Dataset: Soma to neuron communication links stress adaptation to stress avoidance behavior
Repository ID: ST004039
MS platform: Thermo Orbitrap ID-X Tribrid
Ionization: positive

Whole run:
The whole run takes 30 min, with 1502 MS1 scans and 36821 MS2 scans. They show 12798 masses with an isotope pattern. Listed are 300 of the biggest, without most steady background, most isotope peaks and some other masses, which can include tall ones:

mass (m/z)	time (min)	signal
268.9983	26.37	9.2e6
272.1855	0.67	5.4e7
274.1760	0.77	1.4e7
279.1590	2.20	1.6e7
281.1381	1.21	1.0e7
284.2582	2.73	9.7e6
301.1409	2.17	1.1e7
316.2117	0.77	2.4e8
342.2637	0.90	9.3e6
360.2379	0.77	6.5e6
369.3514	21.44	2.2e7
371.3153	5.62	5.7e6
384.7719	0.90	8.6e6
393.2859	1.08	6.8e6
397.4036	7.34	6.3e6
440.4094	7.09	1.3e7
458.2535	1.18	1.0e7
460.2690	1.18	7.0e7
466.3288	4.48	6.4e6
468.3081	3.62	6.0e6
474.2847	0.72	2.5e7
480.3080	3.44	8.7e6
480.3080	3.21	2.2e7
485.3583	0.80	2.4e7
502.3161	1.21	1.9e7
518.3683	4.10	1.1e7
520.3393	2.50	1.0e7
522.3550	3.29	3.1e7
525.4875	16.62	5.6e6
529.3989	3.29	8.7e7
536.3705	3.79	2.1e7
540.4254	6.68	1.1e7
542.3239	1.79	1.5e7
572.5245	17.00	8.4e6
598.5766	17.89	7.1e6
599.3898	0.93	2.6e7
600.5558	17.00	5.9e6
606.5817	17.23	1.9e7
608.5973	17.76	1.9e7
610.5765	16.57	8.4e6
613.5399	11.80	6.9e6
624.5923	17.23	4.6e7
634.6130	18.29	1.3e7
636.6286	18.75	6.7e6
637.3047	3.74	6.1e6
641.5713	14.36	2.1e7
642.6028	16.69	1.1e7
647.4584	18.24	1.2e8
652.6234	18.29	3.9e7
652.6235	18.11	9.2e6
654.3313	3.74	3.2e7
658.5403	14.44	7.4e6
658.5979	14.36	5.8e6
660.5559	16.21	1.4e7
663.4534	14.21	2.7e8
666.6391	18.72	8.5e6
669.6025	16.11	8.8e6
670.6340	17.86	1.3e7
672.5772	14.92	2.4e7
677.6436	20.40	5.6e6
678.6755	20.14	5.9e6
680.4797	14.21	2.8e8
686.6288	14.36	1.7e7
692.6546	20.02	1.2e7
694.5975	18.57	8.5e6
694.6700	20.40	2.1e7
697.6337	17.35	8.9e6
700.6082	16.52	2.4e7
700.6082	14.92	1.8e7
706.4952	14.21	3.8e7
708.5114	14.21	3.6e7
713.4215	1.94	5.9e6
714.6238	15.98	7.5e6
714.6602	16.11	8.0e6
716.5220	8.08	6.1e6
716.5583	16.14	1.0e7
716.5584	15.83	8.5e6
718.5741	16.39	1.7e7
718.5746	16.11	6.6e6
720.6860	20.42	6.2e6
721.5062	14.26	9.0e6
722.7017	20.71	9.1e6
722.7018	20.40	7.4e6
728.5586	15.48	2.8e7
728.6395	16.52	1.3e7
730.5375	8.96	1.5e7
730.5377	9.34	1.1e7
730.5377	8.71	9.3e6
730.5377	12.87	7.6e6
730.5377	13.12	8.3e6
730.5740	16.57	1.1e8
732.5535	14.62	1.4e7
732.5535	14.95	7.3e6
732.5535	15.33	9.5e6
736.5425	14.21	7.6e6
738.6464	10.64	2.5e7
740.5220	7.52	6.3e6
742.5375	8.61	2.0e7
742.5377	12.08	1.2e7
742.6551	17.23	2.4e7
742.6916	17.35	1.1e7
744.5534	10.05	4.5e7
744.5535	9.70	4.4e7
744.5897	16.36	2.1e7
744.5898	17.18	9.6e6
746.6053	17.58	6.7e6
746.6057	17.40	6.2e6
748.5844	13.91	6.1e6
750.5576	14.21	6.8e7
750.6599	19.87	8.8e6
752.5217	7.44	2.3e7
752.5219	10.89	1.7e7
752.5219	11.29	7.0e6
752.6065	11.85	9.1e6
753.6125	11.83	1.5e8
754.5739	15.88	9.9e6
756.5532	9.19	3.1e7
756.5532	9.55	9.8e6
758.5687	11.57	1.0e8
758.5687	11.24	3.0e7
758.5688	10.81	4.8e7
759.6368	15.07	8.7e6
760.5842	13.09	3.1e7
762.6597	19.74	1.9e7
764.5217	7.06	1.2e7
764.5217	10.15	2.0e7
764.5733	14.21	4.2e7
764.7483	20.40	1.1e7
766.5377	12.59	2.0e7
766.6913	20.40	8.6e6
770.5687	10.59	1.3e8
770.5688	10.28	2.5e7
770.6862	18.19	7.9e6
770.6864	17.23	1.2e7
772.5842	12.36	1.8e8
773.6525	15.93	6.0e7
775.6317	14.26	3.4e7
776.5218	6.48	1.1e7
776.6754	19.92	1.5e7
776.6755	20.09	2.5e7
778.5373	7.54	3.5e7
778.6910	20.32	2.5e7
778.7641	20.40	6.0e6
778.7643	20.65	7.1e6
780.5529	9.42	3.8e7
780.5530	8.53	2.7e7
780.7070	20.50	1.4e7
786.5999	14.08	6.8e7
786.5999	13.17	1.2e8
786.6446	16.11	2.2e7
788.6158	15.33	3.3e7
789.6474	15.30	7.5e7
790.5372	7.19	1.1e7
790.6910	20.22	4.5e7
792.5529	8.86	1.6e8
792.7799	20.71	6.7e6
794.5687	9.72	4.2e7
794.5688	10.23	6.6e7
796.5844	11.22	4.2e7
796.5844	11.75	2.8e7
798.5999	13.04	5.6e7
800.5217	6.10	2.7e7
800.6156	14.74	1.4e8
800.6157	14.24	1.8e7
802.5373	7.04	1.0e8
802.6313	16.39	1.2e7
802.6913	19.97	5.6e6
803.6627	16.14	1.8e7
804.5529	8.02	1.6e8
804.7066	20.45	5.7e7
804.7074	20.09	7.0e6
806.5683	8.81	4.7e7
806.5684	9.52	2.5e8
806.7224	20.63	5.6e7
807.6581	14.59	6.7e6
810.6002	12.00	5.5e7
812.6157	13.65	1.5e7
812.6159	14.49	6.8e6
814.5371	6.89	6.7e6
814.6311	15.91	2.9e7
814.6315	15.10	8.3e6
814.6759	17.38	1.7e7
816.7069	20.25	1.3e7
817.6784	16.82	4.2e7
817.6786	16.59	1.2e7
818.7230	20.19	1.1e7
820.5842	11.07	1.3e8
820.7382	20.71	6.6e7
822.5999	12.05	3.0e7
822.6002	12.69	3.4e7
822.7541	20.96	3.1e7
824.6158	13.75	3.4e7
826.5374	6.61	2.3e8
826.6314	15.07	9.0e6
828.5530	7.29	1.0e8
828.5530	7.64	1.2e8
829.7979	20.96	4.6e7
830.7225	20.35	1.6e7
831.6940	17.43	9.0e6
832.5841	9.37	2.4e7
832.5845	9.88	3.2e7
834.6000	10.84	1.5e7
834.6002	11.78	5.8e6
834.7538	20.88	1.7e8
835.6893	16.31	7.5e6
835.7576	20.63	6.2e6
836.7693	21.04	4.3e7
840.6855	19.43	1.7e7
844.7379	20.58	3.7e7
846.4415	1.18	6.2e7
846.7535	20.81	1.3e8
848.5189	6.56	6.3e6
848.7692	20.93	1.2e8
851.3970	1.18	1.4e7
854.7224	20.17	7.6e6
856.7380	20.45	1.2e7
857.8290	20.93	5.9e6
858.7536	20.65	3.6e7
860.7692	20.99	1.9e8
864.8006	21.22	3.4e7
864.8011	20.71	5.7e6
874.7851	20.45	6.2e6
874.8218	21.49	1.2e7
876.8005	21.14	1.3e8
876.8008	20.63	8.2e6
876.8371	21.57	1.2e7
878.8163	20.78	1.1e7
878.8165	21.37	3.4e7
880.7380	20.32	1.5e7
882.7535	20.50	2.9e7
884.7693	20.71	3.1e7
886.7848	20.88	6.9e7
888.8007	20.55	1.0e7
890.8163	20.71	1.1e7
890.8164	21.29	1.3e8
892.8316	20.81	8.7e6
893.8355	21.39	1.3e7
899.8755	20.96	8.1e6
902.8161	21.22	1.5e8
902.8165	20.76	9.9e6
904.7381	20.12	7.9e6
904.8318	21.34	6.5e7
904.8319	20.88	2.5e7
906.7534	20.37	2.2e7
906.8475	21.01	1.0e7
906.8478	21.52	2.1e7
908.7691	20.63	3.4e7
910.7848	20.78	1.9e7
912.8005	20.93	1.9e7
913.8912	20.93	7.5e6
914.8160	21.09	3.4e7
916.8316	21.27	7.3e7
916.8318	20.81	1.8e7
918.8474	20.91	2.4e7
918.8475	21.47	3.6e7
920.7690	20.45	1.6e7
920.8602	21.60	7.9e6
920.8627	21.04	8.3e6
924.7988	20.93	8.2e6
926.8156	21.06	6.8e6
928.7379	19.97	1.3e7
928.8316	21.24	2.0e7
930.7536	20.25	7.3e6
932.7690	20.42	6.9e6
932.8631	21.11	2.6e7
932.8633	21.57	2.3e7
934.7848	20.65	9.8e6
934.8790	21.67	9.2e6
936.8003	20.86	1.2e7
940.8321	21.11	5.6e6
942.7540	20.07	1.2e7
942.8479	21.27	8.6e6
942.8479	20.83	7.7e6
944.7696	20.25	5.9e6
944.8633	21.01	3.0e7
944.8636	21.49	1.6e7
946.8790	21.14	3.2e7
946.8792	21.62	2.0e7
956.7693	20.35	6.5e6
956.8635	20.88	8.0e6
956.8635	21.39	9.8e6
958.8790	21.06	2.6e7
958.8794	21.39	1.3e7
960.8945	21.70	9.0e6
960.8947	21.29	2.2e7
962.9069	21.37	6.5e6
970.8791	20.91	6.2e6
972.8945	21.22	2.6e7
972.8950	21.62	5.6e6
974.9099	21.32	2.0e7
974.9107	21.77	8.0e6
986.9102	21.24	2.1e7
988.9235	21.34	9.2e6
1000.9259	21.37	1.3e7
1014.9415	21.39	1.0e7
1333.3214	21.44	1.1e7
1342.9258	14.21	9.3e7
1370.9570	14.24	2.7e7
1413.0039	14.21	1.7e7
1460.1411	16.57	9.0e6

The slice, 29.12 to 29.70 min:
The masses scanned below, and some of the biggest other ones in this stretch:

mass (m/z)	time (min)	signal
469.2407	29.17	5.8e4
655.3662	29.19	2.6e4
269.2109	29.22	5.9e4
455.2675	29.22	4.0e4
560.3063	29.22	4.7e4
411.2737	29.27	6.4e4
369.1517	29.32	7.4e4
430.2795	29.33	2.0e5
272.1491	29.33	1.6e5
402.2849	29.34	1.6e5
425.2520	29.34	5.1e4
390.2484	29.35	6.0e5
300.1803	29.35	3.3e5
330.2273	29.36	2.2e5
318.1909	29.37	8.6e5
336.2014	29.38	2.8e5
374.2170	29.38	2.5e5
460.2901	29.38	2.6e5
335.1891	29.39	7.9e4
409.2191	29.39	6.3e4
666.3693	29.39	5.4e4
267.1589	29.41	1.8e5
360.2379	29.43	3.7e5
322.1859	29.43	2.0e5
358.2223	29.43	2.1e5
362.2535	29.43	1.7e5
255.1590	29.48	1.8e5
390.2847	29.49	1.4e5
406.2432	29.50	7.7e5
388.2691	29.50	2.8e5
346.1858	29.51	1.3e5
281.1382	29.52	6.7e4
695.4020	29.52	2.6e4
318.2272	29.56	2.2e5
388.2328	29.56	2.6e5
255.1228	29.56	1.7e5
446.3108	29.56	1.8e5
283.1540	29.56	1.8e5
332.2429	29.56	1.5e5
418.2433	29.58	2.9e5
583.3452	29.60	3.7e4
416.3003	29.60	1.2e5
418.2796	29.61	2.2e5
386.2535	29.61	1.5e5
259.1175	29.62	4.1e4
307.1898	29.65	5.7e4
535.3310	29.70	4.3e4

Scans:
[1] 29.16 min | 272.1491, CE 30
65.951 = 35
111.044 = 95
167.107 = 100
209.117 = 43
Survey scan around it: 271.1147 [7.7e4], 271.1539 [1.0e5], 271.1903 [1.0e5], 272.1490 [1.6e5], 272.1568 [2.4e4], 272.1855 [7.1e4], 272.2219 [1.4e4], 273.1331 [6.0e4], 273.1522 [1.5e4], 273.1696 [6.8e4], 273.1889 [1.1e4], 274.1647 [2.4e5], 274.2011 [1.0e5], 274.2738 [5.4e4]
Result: The ion is C13H22NO5+. (p = 0.90).
Peaks: m/z 111.044 C6H7O2+ (C7H15NO3 lost) | m/z 167.107 C10H15O2+ (C3H7NO3 lost) | m/z 209.117 C12H17O3+ (CH5NO2 lost)

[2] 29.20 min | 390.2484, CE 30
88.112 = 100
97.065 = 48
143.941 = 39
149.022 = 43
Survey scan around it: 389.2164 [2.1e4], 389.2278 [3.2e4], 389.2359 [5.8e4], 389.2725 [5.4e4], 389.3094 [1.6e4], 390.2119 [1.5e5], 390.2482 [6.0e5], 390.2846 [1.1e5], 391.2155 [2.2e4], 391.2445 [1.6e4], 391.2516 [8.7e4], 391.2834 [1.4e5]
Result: Best ion formula, uncertain: C19H36NO7+. This scan alone may not settle the call. (p = 0.87).
Peaks: m/z 88.112 C5H14N+ | m/z 97.065 C6H9O+

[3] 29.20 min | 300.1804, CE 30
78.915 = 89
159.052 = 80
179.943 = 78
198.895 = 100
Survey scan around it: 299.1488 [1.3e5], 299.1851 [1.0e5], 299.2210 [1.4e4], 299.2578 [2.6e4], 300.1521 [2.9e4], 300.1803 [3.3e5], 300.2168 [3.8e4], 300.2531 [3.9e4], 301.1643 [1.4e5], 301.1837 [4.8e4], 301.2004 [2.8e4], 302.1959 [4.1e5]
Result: Best ion formula, uncertain: C15H26NO5+. This scan alone may not settle the call. Some main peaks are unassigned, so the spectrum may be mixed.

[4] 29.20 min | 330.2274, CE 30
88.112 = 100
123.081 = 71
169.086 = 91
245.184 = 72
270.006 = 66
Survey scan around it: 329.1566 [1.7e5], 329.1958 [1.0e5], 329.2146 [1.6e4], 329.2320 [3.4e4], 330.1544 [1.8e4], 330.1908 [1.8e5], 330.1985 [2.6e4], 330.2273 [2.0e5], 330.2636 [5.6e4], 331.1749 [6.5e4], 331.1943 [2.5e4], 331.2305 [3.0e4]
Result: Best ion formula, uncertain: C17H32NO5+. (p = 0.89) The spectrum may be mixed.
Peaks: m/z 88.112 C5H14N+ | m/z 123.081 C8H11O+ | m/z 169.086 C9H13O3+ (C8H19NO2 lost)
Candidates for C17H28O5 [M+NH4]+, with the chance of each: Arteether, CCOC1OC2OC3(C)CCC4C(C)CCC(C1C)C24OO3: 0.18 | other: 0.82

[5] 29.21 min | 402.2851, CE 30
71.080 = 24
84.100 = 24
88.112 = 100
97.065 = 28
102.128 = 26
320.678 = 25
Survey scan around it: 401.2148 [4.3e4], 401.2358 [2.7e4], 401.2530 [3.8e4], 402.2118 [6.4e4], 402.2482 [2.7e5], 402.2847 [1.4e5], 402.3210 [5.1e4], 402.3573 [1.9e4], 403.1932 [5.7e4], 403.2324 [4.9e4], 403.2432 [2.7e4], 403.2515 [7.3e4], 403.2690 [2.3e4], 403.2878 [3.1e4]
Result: Best ion formula, uncertain: C21H40NO6+. (p = 0.51) The spectrum may be mixed.
Peaks: m/z 88.112 C5H14N+ | m/z 97.065 C6H9O+ | m/z 102.128 C6H16N+

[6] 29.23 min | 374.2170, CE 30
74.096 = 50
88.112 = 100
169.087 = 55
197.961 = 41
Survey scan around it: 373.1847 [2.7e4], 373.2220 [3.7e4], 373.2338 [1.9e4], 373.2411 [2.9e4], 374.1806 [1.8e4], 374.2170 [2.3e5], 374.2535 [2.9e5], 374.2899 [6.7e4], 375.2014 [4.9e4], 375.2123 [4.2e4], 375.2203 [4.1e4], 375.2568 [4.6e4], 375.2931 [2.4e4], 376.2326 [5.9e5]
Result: Best ion formula, uncertain: C18H32NO7+. This scan alone may not settle the call. (p = 0.83) The spectrum may be mixed.
Peaks: m/z 74.096 C4H12N+ | m/z 88.112 C5H14N+

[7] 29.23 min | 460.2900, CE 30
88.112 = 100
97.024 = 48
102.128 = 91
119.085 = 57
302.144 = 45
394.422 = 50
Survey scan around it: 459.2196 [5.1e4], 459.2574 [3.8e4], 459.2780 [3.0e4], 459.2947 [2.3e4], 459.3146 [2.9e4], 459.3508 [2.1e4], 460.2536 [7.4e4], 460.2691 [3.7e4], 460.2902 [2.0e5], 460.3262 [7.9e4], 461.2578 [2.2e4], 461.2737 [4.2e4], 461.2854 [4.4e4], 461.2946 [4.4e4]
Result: Best ion formula, uncertain: C23H42NO8+. This scan alone may not settle the call. (p = 0.86) The spectrum may be mixed.
Peaks: m/z 88.112 C5H14N+ | m/z 102.128 C6H16N+ | m/z 119.085 C9H11+

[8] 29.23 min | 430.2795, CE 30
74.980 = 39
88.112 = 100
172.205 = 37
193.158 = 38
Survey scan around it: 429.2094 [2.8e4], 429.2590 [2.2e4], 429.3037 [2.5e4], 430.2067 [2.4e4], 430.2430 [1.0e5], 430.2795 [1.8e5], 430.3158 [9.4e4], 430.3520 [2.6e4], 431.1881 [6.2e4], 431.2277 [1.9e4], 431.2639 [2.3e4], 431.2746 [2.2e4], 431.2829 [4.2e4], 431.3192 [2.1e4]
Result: Best ion formula, uncertain: C22H40NO7+. This scan alone may not settle the call. (p = 0.81) The spectrum may be mixed.
Peaks: m/z 88.112 C5H14N+ | m/z 172.205 C11H26N+ | m/z 193.158 C13H21O+

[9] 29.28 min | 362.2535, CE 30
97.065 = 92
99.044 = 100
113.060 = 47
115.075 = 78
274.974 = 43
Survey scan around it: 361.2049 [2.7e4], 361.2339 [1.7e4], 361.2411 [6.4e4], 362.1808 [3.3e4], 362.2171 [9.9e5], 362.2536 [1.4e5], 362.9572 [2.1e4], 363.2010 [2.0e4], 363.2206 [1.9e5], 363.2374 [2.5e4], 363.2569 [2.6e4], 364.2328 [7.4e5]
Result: The ion is C18H36NO6+. (p = 0.97).
Peaks: m/z 97.065 C6H9O+ | m/z 99.044 C5H7O2+ | m/z 113.060 C6H9O2+ | m/z 115.075 C6H11O2+

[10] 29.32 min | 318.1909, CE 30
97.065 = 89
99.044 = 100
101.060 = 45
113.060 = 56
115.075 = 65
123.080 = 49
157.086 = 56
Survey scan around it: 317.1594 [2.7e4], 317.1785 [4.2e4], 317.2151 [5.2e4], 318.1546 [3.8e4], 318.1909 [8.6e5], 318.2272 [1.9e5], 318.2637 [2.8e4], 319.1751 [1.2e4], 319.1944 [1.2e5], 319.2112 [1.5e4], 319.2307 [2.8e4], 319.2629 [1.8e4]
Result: Best ion formula, uncertain: C15H28NO6+. (p = 0.87).
Peaks: m/z 97.065 C6H9O+ | m/z 99.044 C5H7O2+ | m/z 101.060 C5H9O2+ | m/z 113.060 C6H9O2+ | m/z 115.075 C6H11O2+ | m/z 123.080 C8H11O+ (C7H17NO5 lost) | m/z 157.086 C8H13O3+ (C7H15NO3 lost)

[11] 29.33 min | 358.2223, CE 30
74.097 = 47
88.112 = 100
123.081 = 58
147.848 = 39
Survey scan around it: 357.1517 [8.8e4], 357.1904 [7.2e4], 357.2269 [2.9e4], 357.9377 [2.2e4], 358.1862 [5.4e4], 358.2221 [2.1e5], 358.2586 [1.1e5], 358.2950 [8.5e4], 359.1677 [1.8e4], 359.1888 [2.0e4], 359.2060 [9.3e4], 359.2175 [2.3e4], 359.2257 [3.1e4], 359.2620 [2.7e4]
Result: The ion is C18H32NO6+. (p = 0.91).
Peaks: m/z 74.097 C4H12N+ | m/z 88.112 C5H14N+ | m/z 123.081 C8H11O+

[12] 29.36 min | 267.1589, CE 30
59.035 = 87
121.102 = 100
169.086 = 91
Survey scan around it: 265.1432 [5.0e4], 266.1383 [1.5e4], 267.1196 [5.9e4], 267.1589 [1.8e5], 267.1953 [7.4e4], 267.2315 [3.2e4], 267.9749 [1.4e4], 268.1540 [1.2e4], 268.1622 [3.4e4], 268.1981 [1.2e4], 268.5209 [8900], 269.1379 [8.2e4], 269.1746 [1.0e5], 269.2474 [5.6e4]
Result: The ion is C15H23O4+. (p = 0.96).
Peaks: m/z 121.102 C9H13+ (C6H10O4 lost) | m/z 169.086 C9H13O3+ (C6H10O lost)

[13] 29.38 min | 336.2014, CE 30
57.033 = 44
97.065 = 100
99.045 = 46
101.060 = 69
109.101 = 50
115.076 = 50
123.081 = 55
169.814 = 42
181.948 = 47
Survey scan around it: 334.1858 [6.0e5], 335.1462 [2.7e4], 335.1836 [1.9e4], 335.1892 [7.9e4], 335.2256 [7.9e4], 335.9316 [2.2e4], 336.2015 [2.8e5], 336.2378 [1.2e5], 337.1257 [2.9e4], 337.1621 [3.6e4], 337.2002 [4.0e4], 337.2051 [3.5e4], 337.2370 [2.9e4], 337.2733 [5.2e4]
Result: Best ion formula, uncertain: C15H30NO7+. Another ion of the same compound would help confirm this. (p = 0.85).
Peaks: m/z 57.033 C3H5O+ | m/z 97.065 C6H9O+ | m/z 101.060 C5H9O2+ | m/z 109.101 C8H13+ | m/z 115.076 C6H11O2+ | m/z 123.081 C8H11O+

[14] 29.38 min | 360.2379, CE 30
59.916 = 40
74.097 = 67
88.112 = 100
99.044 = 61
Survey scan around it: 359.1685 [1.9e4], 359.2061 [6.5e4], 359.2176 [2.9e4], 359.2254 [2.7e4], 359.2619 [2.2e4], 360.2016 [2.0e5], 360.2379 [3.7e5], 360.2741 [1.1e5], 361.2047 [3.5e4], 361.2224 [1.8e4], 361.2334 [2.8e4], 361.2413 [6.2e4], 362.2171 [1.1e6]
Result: The ion is C18H34NO6+. (p = 0.90).
Peaks: m/z 74.097 C4H12N+ | m/z 88.112 C5H14N+ | m/z 99.044 C5H7O2+

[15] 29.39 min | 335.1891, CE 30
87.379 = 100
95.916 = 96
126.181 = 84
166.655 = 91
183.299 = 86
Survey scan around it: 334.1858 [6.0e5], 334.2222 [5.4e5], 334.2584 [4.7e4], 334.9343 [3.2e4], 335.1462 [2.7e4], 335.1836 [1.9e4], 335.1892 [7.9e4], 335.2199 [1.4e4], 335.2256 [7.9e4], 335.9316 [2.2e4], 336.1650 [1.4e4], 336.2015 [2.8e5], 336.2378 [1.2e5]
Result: The ion is C15H28NO7+. The selected precursor is its M+1 isotope peak. The spectrum may be mixed.

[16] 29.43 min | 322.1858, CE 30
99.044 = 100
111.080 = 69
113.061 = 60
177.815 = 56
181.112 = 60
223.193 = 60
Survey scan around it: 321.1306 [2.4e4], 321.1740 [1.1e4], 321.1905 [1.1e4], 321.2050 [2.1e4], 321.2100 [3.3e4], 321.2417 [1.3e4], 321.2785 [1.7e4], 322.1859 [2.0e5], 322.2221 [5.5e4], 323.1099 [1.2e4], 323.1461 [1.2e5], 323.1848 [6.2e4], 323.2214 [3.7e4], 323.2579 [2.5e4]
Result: Best ion formula, uncertain: C14H28NO7+. The call may need more than this one scan.

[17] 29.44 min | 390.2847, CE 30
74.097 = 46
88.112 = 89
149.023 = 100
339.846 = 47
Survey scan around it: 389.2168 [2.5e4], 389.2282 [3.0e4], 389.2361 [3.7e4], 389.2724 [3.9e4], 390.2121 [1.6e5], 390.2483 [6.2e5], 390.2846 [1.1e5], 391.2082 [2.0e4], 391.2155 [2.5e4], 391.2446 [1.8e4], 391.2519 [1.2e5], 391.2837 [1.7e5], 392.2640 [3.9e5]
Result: The ion is C20H40NO6+. Another ion of the same compound would help confirm this. (p = 0.92).
Peaks: m/z 74.097 C4H12N+ | m/z 88.112 C5H14N+ | m/z 149.023 C8H5O3+

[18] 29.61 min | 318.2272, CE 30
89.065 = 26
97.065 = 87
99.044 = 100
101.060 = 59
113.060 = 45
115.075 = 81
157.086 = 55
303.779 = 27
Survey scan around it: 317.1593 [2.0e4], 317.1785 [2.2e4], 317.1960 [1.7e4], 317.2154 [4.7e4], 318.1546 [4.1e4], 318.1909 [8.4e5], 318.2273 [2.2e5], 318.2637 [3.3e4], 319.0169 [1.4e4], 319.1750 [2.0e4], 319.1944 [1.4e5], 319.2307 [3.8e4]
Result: Best ion formula, uncertain: C16H32NO5+. (p = 0.83) The spectrum may be mixed.
Peaks: m/z 97.065 C6H9O+ | m/z 99.044 C5H7O2+ | m/z 101.060 C5H9O2+ | m/z 113.060 C6H9O2+ | m/z 115.075 C6H11O2+ | m/z 157.086 C8H13O3+ (C8H19NO2 lost)

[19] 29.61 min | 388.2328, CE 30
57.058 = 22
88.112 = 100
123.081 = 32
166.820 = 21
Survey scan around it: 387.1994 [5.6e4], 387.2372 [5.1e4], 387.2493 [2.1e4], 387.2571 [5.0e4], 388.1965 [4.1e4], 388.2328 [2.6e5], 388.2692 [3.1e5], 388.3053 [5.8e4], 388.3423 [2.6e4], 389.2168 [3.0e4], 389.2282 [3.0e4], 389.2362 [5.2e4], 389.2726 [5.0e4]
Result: Best ion formula, uncertain: C19H34NO7+. (p = 0.88) The spectrum may be mixed.
Peaks: m/z 88.112 C5H14N+ | m/z 123.081 C8H11O+

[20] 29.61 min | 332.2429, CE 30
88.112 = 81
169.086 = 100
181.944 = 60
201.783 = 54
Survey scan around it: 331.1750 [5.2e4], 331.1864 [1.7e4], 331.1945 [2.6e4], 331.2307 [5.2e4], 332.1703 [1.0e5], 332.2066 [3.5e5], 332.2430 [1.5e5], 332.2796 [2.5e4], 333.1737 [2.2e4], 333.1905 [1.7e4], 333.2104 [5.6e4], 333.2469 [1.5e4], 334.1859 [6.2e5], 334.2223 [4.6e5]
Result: Best ion formula, uncertain: C17H34NO5+. (p = 0.54) The spectrum may be mixed.
Peaks: m/z 88.112 C5H14N+ | m/z 169.086 C9H13O3+

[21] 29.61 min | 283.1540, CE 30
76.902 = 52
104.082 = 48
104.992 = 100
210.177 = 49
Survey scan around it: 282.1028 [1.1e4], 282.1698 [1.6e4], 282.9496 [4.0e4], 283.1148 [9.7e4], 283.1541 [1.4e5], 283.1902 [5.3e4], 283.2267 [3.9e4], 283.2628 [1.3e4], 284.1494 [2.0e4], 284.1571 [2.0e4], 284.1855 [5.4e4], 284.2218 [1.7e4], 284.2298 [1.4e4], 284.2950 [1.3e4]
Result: The ion is C15H23O5+. Possibly formed in the source. Some main peaks are unassigned, so the spectrum may be mixed. The spectrum may be mixed.

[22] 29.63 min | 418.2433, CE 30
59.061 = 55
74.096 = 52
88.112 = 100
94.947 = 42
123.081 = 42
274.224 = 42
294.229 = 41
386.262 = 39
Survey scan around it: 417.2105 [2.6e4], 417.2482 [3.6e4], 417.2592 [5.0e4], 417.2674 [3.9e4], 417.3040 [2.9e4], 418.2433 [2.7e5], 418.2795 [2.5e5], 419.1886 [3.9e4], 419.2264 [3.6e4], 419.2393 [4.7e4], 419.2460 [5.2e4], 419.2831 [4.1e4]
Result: Best ion formula, uncertain: C20H36NO8+. This scan alone may not settle the call. The spectrum may be mixed.

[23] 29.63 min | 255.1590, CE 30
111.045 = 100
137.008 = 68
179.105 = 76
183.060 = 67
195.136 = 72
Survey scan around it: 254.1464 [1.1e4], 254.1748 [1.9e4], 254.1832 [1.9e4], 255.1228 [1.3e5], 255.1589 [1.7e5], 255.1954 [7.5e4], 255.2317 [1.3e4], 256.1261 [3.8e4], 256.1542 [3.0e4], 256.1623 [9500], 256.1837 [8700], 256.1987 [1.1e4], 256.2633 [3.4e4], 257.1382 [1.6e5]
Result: Best ion formula, uncertain: C14H23O4+. This scan alone may not settle the call. The spectrum may be mixed.

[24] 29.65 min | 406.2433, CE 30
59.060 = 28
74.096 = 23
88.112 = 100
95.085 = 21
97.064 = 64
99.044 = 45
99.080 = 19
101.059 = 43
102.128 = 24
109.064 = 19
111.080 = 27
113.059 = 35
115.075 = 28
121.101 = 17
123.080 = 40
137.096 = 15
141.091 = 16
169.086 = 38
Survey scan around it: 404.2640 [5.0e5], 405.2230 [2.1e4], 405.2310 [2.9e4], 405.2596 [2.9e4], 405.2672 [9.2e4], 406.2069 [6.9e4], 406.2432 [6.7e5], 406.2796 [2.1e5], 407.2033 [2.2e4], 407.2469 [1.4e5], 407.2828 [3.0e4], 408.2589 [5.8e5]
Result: Best ion formula, uncertain: C19H36NO8+. (p = 0.76).
Peaks: m/z 95.085 C7H11+ | m/z 97.064 C6H9O+ | m/z 99.044 C5H7O2+ | m/z 99.080 C6H11O+ | m/z 101.059 C5H9O2+ | m/z 109.064 C7H9O+ | m/z 111.080 C7H11O+ | m/z 113.059 C6H9O2+ | m/z 115.075 C6H11O2+ | m/z 121.101 C9H13+ | m/z 123.080 C8H11O+ | m/z 137.096 C9H13O+ | m/z 141.091 C8H13O2+ | m/z 169.086 C9H13O3+

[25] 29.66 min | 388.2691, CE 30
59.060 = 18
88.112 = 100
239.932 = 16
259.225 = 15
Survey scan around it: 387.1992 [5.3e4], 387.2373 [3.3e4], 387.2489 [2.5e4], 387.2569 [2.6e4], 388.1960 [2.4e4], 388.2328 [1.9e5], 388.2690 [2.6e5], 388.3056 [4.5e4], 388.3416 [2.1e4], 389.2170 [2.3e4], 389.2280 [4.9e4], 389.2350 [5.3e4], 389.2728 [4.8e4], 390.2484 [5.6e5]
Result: Best ion formula, uncertain: C20H38NO6+. (p = 0.68) The spectrum may be mixed.
Peaks: m/z 88.112 C5H14N+ | m/z 259.225 C15H31O3+ (C5H7NO3 lost)

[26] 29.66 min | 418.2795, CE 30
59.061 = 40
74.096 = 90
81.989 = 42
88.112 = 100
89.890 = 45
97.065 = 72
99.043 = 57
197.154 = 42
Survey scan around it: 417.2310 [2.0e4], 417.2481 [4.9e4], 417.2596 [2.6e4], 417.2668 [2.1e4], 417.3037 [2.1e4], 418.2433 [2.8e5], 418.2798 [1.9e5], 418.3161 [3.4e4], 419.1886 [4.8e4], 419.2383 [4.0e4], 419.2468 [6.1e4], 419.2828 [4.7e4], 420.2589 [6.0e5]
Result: Best ion formula, uncertain: C21H40NO7+. This scan alone may not settle the call. (p = 0.88) The spectrum may be mixed.
Peaks: m/z 74.096 C4H12N+ | m/z 88.112 C5H14N+ | m/z 97.065 C6H9O+ | m/z 99.043 C5H7O2+ | m/z 197.154 C12H21O2+

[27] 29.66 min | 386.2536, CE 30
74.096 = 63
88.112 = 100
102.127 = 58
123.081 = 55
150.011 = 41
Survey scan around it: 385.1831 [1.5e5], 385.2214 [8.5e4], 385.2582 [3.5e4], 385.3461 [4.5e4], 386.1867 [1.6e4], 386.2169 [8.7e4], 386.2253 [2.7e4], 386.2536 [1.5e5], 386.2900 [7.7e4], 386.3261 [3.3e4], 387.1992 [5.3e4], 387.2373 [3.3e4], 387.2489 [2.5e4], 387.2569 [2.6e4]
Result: Best ion formula, uncertain: C20H36NO6+. This scan alone may not settle the call. (p = 0.88) The spectrum may be mixed.
Peaks: m/z 74.096 C4H12N+ | m/z 88.112 C5H14N+ | m/z 102.127 C6H16N+

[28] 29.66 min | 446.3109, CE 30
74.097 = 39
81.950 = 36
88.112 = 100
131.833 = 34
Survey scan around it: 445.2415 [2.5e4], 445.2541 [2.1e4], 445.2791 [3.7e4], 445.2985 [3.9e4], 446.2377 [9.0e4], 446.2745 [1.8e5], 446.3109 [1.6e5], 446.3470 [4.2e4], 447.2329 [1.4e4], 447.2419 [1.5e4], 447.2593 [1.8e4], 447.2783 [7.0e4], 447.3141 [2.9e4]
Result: Best ion formula, uncertain: C23H44NO7+. This scan alone may not settle the call. (p = 0.72) The spectrum may be mixed.
Peaks: m/z 74.097 C4H12N+ | m/z 88.112 C5H14N+

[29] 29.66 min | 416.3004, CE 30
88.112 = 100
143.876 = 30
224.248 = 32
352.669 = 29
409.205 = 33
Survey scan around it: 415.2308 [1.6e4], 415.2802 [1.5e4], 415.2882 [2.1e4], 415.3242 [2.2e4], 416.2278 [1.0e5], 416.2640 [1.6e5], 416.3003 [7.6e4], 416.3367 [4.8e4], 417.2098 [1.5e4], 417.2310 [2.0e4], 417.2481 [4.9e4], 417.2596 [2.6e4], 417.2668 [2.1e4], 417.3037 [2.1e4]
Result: Best ion formula, uncertain: C22H42NO6+. This scan alone may not settle the call. (p = 0.71) The spectrum may be mixed.
Peaks: m/z 88.112 C5H14N+

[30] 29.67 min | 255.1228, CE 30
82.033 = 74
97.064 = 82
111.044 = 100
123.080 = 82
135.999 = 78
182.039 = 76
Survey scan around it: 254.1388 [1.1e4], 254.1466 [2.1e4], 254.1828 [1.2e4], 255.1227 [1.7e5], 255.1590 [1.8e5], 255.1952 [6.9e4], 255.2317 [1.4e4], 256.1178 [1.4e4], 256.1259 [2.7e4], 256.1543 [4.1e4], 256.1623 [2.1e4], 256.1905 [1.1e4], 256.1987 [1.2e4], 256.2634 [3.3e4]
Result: Best ion formula, uncertain: C13H19O5+. This scan alone may not settle the call. (p = 0.77) The spectrum may be mixed.
Peaks: m/z 97.064 C6H9O+ (C7H10O4 lost) | m/z 111.044 C6H7O2+ (C7H12O3 lost) | m/z 123.080 C8H11O+ (C5H8O4 lost)

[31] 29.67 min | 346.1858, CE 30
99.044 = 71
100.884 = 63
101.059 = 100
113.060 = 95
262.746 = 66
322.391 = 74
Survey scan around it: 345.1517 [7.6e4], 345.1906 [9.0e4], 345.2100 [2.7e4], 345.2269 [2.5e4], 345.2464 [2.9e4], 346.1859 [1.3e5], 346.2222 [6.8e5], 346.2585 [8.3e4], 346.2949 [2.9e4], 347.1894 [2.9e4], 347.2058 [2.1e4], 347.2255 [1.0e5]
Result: Best ion formula, uncertain: C16H28NO7+. (p = 0.59) The spectrum may be mixed.
Peaks: m/z 99.044 C5H7O2+ | m/z 101.059 C5H9O2+ | m/z 113.060 C6H9O2+

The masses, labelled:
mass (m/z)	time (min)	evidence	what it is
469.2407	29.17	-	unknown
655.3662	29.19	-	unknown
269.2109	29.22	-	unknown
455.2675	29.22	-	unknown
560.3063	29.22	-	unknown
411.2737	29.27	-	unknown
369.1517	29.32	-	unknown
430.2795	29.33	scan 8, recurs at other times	tentatively C22H40NO7+ (the spectrum may be mixed) (perhaps background, or a peak's tail)
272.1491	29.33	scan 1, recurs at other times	C13H22NO5+ (perhaps background, or a peak's tail)
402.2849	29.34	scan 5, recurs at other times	tentatively C21H40NO6+ (the spectrum may be mixed) (perhaps background, or a peak's tail)
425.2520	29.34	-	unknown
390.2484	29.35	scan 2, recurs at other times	tentatively C19H36NO7+ (perhaps background, or a peak's tail)
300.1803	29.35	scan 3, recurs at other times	tentatively C15H26NO5+ (the spectrum may be mixed) (perhaps background, or a peak's tail)
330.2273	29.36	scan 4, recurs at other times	tentatively C17H32NO5+ (the spectrum may be mixed) (perhaps background, or a peak's tail)
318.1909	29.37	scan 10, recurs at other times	tentatively C15H28NO6+ (perhaps background, or a peak's tail)
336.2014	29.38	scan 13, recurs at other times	tentatively C15H30NO7+ (perhaps background, or a peak's tail)
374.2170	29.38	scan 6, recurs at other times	tentatively C18H32NO7+ (the spectrum may be mixed) (perhaps background, or a peak's tail)
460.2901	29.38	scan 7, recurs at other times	tentatively C23H42NO8+ (the spectrum may be mixed) (perhaps background, or a peak's tail)
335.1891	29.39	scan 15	perhaps an isotope peak of C15H28NO7+
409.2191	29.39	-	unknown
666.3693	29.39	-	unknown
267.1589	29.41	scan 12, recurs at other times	C15H23O4+ (perhaps background, or a peak's tail)
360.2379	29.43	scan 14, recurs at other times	C18H34NO6+ (perhaps background, or a peak's tail)
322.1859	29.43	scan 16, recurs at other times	tentatively C14H28NO7+ (perhaps background, or a peak's tail)
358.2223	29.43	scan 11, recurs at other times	C18H32NO6+ (perhaps background, or a peak's tail)
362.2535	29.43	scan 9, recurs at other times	C18H36NO6+ (perhaps background, or a peak's tail)
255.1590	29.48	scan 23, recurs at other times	tentatively C14H23O4+ (the spectrum may be mixed) (perhaps background, or a peak's tail)
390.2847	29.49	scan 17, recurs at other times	probably C20H40NO6+ (perhaps background, or a peak's tail)
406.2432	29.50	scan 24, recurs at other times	tentatively C19H36NO8+ (perhaps background, or a peak's tail)
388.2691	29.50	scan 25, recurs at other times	tentatively C20H38NO6+ (the spectrum may be mixed) (perhaps background, or a peak's tail)
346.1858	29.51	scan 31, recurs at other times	tentatively C16H28NO7+ (the spectrum may be mixed) (perhaps background, or a peak's tail)
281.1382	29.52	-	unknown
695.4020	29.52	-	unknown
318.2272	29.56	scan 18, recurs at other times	tentatively C16H32NO5+ (the spectrum may be mixed) (perhaps background, or a peak's tail)
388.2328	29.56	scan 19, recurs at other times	tentatively C19H34NO7+ (the spectrum may be mixed) (perhaps background, or a peak's tail)
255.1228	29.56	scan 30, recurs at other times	tentatively C13H19O5+ (the spectrum may be mixed) (perhaps background, or a peak's tail)
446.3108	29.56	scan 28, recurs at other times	tentatively C23H44NO7+ (the spectrum may be mixed) (perhaps background, or a peak's tail)
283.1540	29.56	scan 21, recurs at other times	probably C15H23O5+ (the spectrum may be mixed) (perhaps background, or a peak's tail)
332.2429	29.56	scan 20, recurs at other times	tentatively C17H34NO5+ (the spectrum may be mixed) (perhaps background, or a peak's tail)
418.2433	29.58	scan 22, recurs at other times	tentatively C20H36NO8+ (the spectrum may be mixed) (perhaps background, or a peak's tail)
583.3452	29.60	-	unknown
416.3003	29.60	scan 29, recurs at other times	tentatively C22H42NO6+ (the spectrum may be mixed) (perhaps background, or a peak's tail)
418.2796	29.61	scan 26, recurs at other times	tentatively C21H40NO7+ (the spectrum may be mixed) (perhaps background, or a peak's tail)
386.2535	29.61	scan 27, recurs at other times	tentatively C20H36NO6+ (the spectrum may be mixed) (perhaps background, or a peak's tail)
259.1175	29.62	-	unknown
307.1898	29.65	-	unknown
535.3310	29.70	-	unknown